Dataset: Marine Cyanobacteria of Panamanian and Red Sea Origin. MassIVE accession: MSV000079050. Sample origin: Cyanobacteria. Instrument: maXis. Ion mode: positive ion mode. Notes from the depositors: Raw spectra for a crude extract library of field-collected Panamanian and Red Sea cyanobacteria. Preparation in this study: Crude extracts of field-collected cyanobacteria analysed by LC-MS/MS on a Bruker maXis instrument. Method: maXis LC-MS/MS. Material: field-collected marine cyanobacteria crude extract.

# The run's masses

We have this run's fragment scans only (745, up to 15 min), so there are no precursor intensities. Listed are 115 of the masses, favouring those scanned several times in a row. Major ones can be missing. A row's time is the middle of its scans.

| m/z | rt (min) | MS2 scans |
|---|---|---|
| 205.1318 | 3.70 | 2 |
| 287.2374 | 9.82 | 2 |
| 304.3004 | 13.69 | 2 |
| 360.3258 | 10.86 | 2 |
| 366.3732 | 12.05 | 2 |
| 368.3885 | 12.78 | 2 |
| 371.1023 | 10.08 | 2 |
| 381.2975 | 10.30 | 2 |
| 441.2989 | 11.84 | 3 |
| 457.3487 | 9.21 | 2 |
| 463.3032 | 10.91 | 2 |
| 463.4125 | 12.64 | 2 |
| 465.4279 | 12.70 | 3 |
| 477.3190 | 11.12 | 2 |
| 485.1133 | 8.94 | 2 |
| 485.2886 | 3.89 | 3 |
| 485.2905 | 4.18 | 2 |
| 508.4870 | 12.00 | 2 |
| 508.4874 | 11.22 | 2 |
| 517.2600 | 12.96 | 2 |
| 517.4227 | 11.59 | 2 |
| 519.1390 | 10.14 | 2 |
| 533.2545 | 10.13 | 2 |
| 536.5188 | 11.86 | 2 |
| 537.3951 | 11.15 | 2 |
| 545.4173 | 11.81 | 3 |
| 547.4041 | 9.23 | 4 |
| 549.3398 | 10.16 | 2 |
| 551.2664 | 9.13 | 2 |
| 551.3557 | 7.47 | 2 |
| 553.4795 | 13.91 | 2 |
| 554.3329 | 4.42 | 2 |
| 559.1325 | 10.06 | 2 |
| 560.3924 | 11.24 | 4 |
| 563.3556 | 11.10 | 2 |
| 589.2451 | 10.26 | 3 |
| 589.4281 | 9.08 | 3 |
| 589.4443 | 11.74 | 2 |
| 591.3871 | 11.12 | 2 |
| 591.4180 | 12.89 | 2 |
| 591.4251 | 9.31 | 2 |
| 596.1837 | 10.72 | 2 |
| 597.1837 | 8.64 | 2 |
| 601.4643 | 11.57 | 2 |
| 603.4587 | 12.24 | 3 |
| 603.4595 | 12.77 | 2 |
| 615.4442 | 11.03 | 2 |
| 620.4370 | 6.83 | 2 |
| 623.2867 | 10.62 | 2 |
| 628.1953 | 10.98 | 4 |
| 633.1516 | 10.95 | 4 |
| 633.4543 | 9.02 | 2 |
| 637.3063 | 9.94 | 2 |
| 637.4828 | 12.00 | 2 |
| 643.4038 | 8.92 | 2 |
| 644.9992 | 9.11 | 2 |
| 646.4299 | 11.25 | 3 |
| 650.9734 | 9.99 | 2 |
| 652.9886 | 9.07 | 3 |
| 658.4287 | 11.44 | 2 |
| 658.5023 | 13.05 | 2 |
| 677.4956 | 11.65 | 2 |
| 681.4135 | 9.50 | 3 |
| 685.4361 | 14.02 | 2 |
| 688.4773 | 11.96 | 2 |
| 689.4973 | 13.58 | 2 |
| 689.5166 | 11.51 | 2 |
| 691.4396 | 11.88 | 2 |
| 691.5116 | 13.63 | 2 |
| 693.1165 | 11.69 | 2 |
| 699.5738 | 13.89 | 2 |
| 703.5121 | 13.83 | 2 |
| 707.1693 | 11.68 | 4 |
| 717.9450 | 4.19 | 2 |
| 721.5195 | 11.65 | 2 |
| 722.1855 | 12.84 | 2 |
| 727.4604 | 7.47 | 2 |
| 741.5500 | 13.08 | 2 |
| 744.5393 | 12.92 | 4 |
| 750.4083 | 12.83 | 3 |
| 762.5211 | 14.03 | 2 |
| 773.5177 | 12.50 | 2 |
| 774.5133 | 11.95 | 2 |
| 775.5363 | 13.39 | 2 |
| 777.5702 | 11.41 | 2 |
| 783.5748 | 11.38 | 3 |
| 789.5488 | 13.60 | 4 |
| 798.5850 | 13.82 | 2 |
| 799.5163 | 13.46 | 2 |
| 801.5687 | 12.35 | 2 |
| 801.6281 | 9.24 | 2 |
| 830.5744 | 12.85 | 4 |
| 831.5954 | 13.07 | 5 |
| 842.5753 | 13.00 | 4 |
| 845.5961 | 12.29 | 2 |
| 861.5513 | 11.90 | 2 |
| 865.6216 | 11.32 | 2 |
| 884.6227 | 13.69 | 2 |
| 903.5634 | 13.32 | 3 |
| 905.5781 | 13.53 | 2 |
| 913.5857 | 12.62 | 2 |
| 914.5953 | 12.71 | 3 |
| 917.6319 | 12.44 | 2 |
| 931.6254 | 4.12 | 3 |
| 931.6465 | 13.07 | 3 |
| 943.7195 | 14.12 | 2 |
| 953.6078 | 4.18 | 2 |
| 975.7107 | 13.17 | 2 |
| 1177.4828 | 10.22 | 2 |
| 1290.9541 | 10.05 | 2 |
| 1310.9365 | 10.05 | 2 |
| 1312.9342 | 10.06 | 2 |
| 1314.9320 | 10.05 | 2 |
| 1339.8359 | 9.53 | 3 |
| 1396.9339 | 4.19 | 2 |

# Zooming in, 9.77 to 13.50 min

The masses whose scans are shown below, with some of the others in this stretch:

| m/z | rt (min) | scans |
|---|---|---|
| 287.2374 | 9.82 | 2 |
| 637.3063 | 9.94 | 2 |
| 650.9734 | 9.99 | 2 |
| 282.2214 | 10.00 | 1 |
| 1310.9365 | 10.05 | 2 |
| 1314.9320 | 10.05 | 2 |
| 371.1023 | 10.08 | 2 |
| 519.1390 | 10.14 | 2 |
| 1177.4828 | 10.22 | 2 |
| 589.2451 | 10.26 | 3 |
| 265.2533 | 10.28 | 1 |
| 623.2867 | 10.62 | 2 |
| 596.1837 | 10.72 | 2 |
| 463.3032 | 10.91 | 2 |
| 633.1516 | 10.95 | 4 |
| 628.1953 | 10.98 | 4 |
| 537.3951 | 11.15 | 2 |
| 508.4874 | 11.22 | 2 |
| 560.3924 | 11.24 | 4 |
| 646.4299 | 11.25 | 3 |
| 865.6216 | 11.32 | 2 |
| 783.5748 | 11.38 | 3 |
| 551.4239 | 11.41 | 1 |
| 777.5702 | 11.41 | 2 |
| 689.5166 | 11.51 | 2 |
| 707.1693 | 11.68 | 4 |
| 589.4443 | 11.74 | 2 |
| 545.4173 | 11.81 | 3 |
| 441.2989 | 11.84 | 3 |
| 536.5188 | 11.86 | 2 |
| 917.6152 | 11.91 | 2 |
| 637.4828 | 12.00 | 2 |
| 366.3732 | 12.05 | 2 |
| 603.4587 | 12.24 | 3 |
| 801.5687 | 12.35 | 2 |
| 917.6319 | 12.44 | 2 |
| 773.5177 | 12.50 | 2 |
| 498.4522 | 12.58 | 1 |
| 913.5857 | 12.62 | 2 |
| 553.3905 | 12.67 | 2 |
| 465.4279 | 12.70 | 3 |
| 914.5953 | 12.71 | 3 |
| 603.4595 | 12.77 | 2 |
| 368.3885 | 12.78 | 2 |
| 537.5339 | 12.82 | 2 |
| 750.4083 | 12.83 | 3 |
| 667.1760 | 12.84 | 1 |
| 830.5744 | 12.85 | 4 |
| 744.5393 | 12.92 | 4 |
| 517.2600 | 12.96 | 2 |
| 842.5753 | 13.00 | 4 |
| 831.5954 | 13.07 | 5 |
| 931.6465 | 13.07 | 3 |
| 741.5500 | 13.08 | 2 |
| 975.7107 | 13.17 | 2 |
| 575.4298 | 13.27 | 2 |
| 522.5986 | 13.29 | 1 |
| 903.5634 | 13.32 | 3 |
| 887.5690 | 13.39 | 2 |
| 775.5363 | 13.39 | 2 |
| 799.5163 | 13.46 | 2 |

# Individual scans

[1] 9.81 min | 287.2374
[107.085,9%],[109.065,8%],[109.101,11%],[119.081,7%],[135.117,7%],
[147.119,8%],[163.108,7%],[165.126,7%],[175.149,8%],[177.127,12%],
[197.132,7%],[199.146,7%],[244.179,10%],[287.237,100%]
The ion is C20H31O+.
Assigned peaks:
  m/z 107.085 C8H11+
  m/z 109.065 C7H9O+
  m/z 109.101 C8H13+
  m/z 135.117 C10H15+
  m/z 147.119 C11H15+
  m/z 165.126 C11H17O+
  m/z 175.149 C13H19+
  m/z 177.127 C12H17O+
  m/z 199.146 C15H19+
  m/z 287.237 C20H31O+ (precursor)

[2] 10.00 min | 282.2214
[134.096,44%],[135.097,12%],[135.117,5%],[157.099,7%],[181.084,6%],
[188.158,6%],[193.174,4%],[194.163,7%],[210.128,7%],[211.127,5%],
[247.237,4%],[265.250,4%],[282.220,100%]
Tentatively N-phenyl-4-(2,4,4-trimethylpentan-2-yl)aniline, CC(C)(C)CC(C)(C)c1ccc(Nc2ccccc2)cc1 (C20H27N, [M+H]+). Class: Benzene and substituted derivatives. This scan alone may not settle the call.
Assigned peaks:
  m/z 134.096 C9H12N+
  m/z 135.117 C10H15+
  m/z 157.099 C12H13+
  m/z 210.128 C15H16N+
  m/z 282.220 C20H28N+ (precursor)
Ranked candidates for C20H27N [M+H]+:
  N-phenyl-4-(2,4,4-trimethylpentan-2-yl)aniline, CC(C)(C)CC(C)(C)c1ccc(Nc2ccccc2)cc1 0.51
  DBDPA, CC(C)(C)c1ccc(Nc2ccc(C(C)(C)C)cc2)cc1 0.09
  4-(2-methylheptan-2-yl)-N-phenylaniline, CCCCCC(C)(C)c1ccc(Nc2ccccc2)cc1 0.05
  none of these 0.35

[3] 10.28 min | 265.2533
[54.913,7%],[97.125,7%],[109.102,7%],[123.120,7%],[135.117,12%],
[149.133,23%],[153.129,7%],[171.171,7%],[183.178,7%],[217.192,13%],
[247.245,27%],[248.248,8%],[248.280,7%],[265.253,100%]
Best ion formula, uncertain: C18H33O+.

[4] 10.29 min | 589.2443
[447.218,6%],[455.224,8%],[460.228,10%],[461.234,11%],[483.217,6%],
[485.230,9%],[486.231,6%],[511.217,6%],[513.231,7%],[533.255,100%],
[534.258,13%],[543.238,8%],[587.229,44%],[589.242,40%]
Likely formula C35H32N4O5 ([M+H]+, ion C35H33N4O5+). Class: Tetrapyrroles and derivatives.
Assigned peaks:
  m/z 511.217 C33H27N4O2+
  m/z 513.231 C33H29N4O2+
  m/z 533.255 C33H33N4O3+
  m/z 543.238 C34H31N4O3+
  m/z 589.242 C35H33N4O5+ (precursor)
Ranked candidates for C35H32N4O5 [M+H]+:
  C=Cc1c(C)c2cc3nc(c4c5[nH]c(cc6nc(cc1[nH]2)C(C)=C6CC)c(C)c5C(=O)C4C(=O)OC)C(C=CC(=O)O)=C3C 0.39
  none of these 0.61

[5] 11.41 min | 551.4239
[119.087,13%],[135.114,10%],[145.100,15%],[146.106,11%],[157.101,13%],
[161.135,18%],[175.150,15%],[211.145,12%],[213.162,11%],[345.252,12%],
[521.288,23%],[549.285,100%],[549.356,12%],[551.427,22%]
Best ion formula, uncertain: C40H55O+. Much of the strong signal is not assigned to this ion.

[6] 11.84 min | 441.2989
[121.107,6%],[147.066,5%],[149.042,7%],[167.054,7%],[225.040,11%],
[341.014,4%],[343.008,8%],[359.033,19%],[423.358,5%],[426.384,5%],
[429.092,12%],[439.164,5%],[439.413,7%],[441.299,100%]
Reads as siloxane background ion. This scan alone may not settle the call.

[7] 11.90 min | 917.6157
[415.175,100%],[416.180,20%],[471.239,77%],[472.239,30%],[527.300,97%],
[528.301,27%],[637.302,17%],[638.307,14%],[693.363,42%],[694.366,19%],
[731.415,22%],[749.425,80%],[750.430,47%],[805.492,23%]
Tentatively CC(C)(C)c1cc(CCC(=O)OCC(CO)(COC(=O)CCc2cc(C(C)(C)C)c(O)c(C(C)(C)C)c2)COC(=O)CCc2cc(C(C)(C)C)c(O)c(C(C)(C)C)c2)cc(C(C)(C)C)c1O (C56H84O10, [M+H]+).
Assigned peaks:
  m/z 415.175 C23H27O7+
  m/z 471.239 C27H35O7+
  m/z 527.300 C31H43O7+
  m/z 637.302 C36H45O10+
  m/z 693.363 C40H53O10+
  m/z 731.415 C44H59O9+
  m/z 749.425 C44H61O10+
  m/z 805.492 C48H69O10+
Ranked candidates for C56H84O10 [M+H]+:
  CC(C)(C)c1cc(CCC(=O)OCC(CO)(COC(=O)CCc2cc(C(C)(C)C)c(O)c(C(C)(C)C)c2)COC(=O)CCc2cc(C(C)(C)C)c(O)c(C(C)(C)C)c2)cc(C(C)(C)C)c1O 0.57
  none of these 0.43

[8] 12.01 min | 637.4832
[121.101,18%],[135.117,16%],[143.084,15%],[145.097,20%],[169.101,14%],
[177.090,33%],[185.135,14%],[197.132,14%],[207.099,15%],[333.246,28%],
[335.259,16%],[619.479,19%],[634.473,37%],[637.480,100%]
Best ion formula, uncertain: C39H66NaO5+. This ion alone may not settle the call.
Assigned peaks:
  m/z 121.101 C9H13+
  m/z 135.117 C10H15+
  m/z 207.099 C10H16NaO3+
  m/z 333.246 C21H33O3+
  m/z 637.480 C39H66NaO5+ (precursor)

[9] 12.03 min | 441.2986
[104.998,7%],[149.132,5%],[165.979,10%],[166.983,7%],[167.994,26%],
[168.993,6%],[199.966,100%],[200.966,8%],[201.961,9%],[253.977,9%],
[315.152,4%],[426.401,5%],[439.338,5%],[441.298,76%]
The ion is C26H42NaO4+. This ion alone may not settle the call.

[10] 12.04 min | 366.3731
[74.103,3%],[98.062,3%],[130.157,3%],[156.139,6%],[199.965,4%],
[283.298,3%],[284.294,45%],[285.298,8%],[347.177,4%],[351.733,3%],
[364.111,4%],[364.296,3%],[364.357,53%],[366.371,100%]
The ion is C24H48NO+.

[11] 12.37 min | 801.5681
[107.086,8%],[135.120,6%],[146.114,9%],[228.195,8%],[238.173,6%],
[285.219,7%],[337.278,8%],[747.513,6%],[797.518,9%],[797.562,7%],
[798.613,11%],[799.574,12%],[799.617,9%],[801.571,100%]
Best ion formula, uncertain: C44H82O10P+.

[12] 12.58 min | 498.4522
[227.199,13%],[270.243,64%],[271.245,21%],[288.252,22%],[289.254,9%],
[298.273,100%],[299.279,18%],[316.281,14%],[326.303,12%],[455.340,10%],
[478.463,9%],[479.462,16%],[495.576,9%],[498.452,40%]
The ion is C30H60NO4+. Class: Fatty Acyls.
Assigned peaks:
  m/z 227.199 C14H27O2+
  m/z 270.243 C16H32NO2+
  m/z 288.252 C16H34NO3+
  m/z 298.273 C18H36NO2+
  m/z 326.303 C20H40NO2+
  m/z 498.452 C30H60NO4+ (precursor)

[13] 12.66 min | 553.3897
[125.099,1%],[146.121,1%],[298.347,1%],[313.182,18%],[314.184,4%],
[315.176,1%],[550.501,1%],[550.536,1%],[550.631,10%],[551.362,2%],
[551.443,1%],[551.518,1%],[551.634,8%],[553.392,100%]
Best ion formula, uncertain: C30H58NaO5S+.

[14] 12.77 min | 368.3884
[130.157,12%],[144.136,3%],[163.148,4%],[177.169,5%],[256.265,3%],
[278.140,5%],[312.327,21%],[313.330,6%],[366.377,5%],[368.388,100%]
Likely formula C24H49NO ([M+H]+, ion C24H50NO+).

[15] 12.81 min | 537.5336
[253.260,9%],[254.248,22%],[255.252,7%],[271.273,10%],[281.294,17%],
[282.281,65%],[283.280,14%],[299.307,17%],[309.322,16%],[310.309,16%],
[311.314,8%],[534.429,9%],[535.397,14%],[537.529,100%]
[M+H]+ of C34H68N2O2; a weak lead is N-[2-(hexadecanoylamino)ethyl]hexadecanamide, CCCCCCCCCCCCCCCC(=O)NCCNC(=O)CCCCCCCCCCCCCCC or something close to it. Class: Fatty Acyls.
Assigned peaks:
  m/z 254.248 C16H32NO+
  m/z 271.273 C16H35N2O+
  m/z 281.294 C18H37N2+
  m/z 282.281 C18H36NO+
  m/z 299.307 C18H39N2O+
  m/z 310.309 C20H40NO+
  m/z 537.529 C34H69N2O2+ (precursor)

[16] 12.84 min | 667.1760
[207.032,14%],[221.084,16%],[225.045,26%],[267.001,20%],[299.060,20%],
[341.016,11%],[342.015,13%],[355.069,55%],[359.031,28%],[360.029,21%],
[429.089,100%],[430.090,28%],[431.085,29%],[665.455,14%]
Reads as siloxane background ion.

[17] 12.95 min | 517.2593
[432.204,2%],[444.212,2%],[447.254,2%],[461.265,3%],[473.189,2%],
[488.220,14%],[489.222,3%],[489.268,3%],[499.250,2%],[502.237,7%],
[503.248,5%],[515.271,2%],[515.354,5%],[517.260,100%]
Best ion formula, uncertain: C33H33N4O2+.
Assigned peaks:
  m/z 432.204 C29H26N3O+
  m/z 444.212 C30H26N3O+
  m/z 447.254 C30H31N4+
  m/z 461.265 C31H33N4+
  m/z 489.268 C32H33N4O+
  m/z 499.250 C33H31N4O+
  m/z 503.248 C32H31N4O2+
  m/z 517.260 C33H33N4O2+ (precursor)

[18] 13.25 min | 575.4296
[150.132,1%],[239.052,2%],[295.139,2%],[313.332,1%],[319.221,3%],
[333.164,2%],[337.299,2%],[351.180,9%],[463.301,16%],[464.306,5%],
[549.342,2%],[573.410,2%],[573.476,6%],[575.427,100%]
Best ion formula, uncertain: C33H60NaO6+. This scan alone may not settle the call.
Assigned peaks:
  m/z 319.221 C18H32NaO3+
  m/z 333.164 C17H26NaO5+
  m/z 351.180 C17H28NaO6+
  m/z 463.301 C25H44NaO6+
  m/z 575.427 C33H60NaO6+ (precursor)
Ranked candidates for C33H60O6 [M+Na]+:
  tris(2-ethylhexyl) cyclohexane-1,2,4-tricarboxylate, CCCCC(CC)COC(=O)C1CCC(C(=O)OCC(CC)CCCC)C(C(=O)OCC(CC)CCCC)C1 0.19
  tris(2-ethylhexyl) cyclohexane-1,3,5-tricarboxylate, CCCCC(CC)COC(=O)C1CC(C(=O)OCC(CC)CCCC)CC(C(=O)OCC(CC)CCCC)C1 0.06
  none of these 0.75

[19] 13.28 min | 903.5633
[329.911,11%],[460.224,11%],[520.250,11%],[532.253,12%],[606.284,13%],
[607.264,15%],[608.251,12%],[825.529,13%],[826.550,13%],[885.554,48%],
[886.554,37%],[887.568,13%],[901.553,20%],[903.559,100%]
Best ion formula, uncertain: C55H75N4O7+. Class: Tetrapyrroles and derivatives. This scan alone may not settle the call.
Assigned peaks:
  m/z 532.253 C35H34NO4+
  m/z 606.284 C38H40NO6+
  m/z 607.264 C38H39O7+
  m/z 885.554 C55H73N4O6+
Ranked candidates for C55H74N4O7 [M+H]+:
  C=Cc1c(C)c2cc3nc(c4c5nc(cc6[nH]c(cc1[nH]2)c(C)c6CC)C(C)=C5C(=O)OC4(O)C(=O)OC)C(CCC(=O)OCC=C(C)CCCC(C)CCCC(C)CCCC(C)C)C3C 0.34
  none of these 0.66

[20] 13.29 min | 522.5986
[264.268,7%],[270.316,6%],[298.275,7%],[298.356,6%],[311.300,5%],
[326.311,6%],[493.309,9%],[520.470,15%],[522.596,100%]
Best ion formula, uncertain: C36H76N+. This scan alone may not settle the call.

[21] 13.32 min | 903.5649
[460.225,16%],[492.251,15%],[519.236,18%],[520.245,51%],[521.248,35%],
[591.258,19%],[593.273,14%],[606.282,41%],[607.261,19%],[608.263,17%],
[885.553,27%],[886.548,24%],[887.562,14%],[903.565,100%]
Likely formula C55H74N4O7 ([M+H]+, ion C55H75N4O7+). Class: Tetrapyrroles and derivatives. This scan alone may not settle the call.
Assigned peaks:
  m/z 591.258 C35H35N4O5+
  m/z 593.273 C35H37N4O5+
  m/z 606.282 C38H40NO6+
  m/z 607.261 C35H35N4O6+
  m/z 608.263 C37H38NO7+
  m/z 885.553 C55H73N4O6+
  m/z 903.565 C55H75N4O7+ (precursor)
Ranked candidates for C55H74N4O7 [M+H]+:
  C=Cc1c(C)c2cc3nc(c4c5nc(cc6[nH]c(cc1[nH]2)c(C)c6CC)C(C)=C5C(=O)OC4(O)C(=O)OC)C(CCC(=O)OCC=C(C)CCCC(C)CCCC(C)CCCC(C)C)C3C 0.38
  none of these 0.62

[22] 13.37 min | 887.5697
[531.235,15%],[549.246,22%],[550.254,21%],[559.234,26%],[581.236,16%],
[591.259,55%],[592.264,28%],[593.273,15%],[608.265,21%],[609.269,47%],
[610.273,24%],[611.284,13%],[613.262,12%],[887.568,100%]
Best ion formula, uncertain: C55H75N4O6+.
Assigned peaks:
  m/z 531.235 C33H31N4O3+
  m/z 549.246 C33H33N4O4+
  m/z 550.254 C35H36NO5+
  m/z 559.234 C34H31N4O4+
  m/z 581.236 C33H33N4O6+
  m/z 591.259 C35H35N4O5+
  m/z 592.264 C37H38NO6+
  m/z 593.273 C35H37N4O5+
  m/z 609.269 C35H37N4O6+
  m/z 611.284 C35H39N4O6+
  m/z 887.568 C55H75N4O6+ (precursor)
Ranked candidates for C55H74N4O6 [M+H]+:
  Bacteriochlorophyll B, CC=C1c2cc3[nH]c4c(c3C)C(=O)C(C(=O)OC)c4c3nc(cc4[nH]c(cc(n2)C1C)c(C(C)=O)c4C)C(C)C3CCC(=O)OCC=C(C)CCCC(C)CCCC(C)CCCC(C)C 0.20
  C=Cc1c2[nH]c(c1C)C=C1NC(=C3c4[nH]c(c(C)c4C(=O)C3C(=O)OC)C=c3[nH]c(c(C=O)c3CC)=C2)C(CCC(=O)OCC=C(C)CCCC(C)CCCC(C)CCCC(C)C)C1C 0.04
  C=Cc1c(=CO)c2cc3nc(c4c5nc(cc6[nH]c(cc1[nH]2)c(C)c6CC)=C(C)C5=C(O)C4C(=O)OC)C(CCC(=O)OCC=C(C)CCCC(C)CCCC(C)CCCC(C)C)C3C 0.03
  none of these 0.73

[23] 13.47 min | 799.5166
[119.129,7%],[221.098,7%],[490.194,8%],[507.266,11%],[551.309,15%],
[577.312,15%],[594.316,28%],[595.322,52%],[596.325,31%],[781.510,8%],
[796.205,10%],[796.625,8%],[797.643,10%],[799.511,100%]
Best ion formula, uncertain: C51H67N4O4+. Class: Tetrapyrroles and derivatives.
Assigned peaks:
  m/z 119.129 C4H15N4+
  m/z 221.098 C16H13O+
  m/z 551.309 C39H39N2O+
  m/z 596.325 C40H42N3O2+
  m/z 781.510 C51H65N4O3+
  m/z 799.511 C51H67N4O4+ (precursor)
Ranked candidates for C51H66N4O4 [M+H]+:
  CCCC1=C(C)C2=NC1=CC1=C(CC)C3=C(O)CC(=C4NC(=C(C)C5=NC(=C2)C(C(C)O)=C5C)C(C)C4CCC(=O)OCC=C(C)CCC=C(C)CCC=C(C)C)C3=N1 0.33
  CCC1=C2C=C3N=C(C=C4N=C(C=C5NC(=C6CC(O)=C1C6=N2)C(CCC(=O)OCC=C(C)CCC=C(C)CCC=C(C)C)C5C)C(C)=C4C(C)O)C(C)=C3CC(C)C 0.17
  CC(C)=CCCC(C)=CCCC(C)=CCOC(=O)CCC1C2=C3CC(O)=C4C3=NC(=C4C)C=C3N=C(C=C4N=C(C(C)=C4C(C)O)C(C)=C(N2)C1C)C(C)=C3CC(C)C 0.10
  none of these 0.40

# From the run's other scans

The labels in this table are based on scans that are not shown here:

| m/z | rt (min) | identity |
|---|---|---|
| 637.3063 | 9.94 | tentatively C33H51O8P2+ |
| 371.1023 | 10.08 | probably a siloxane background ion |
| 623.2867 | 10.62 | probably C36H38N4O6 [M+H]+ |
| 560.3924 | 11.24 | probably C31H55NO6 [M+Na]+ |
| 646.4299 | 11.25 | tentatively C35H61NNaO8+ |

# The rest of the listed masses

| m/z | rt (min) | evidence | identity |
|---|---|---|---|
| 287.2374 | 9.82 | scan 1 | C20H31O+ |
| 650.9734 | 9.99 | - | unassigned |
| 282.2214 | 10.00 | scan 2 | tentatively N-phenyl-4-(2,4,4-trimethylpentan-2-yl)aniline, C20H27N [M+H]+, usually a lab contaminant |
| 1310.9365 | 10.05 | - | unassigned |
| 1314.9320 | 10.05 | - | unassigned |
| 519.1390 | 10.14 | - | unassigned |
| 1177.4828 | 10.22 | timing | probably [2M+H]+ of the molecule that gives 589.2451 (C35H32N4O5) |
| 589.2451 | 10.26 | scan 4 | probably C35H32N4O5 [M+H]+ |
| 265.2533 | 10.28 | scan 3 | tentatively C18H33O+ |
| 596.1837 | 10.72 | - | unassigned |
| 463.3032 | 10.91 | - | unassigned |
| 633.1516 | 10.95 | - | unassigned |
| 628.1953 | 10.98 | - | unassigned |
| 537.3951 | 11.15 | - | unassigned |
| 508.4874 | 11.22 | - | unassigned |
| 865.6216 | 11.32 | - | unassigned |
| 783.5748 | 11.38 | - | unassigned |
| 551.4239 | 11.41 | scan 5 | tentatively C40H55O+ (the spectrum may be mixed) |
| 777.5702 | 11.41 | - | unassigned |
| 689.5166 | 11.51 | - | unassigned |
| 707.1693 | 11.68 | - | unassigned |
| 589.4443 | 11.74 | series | probably an ethoxylated polymer, in a series 44.026 Da apart in neutral mass |
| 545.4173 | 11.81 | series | probably an ethoxylated polymer, in a series 44.026 Da apart in neutral mass |
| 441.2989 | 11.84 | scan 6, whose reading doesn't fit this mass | unassigned |
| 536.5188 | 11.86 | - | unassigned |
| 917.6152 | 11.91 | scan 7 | tentatively CC(C)(C)c1cc(CCC(=O)OCC(CO)(COC(=O)CCc2cc(C(C)(C)C)c(O)c(C(C)(C)C)c2)COC(=O)CCc2cc(C(C)(C)C)c(O)c(C(C)(C)C)c2)cc(C(C)(C)C)c1O, C56H84O10 [M+H]+, usually a lab contaminant |
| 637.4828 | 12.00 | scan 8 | tentatively C39H66NaO5+ |
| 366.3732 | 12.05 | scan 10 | probably C24H48NO+ |
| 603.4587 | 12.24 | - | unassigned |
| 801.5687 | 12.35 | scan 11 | tentatively C44H82O10P+ |
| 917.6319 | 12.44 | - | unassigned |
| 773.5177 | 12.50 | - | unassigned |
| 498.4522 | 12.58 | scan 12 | C30H60NO4+ |
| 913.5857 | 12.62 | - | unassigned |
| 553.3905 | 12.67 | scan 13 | tentatively C30H58NaO5S+ |
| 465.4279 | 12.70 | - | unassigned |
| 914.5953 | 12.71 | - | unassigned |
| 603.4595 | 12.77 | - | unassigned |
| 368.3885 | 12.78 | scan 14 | probably C24H49NO [M+H]+ |
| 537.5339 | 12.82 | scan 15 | tentatively N-[2-(hexadecanoylamino)ethyl]hexadecanamide or an isomer, C34H68N2O2 [M+H]+, usually a lab contaminant |
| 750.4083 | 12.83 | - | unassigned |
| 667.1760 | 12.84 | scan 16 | probably a siloxane background ion |
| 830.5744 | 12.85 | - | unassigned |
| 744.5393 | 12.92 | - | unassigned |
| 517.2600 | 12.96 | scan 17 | tentatively C33H33N4O2+ |
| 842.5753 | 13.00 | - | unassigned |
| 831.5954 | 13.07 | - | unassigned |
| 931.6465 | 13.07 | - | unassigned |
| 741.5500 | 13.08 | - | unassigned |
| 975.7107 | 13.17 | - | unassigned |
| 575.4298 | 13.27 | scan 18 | tentatively C33H60NaO6+ |
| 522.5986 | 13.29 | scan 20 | tentatively C36H76N+ |
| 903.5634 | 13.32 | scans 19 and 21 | probably C55H74N4O7 [M+H]+ |
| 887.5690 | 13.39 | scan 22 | tentatively C55H75N4O6+ |
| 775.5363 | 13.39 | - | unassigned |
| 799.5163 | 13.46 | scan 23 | tentatively C51H67N4O4+ |

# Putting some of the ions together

- At 10.26 min, 2 masses probably come from one molecule, C35H32N4O5: 589.2451 [M+H]+ and 1177.4828 [2M+H]+.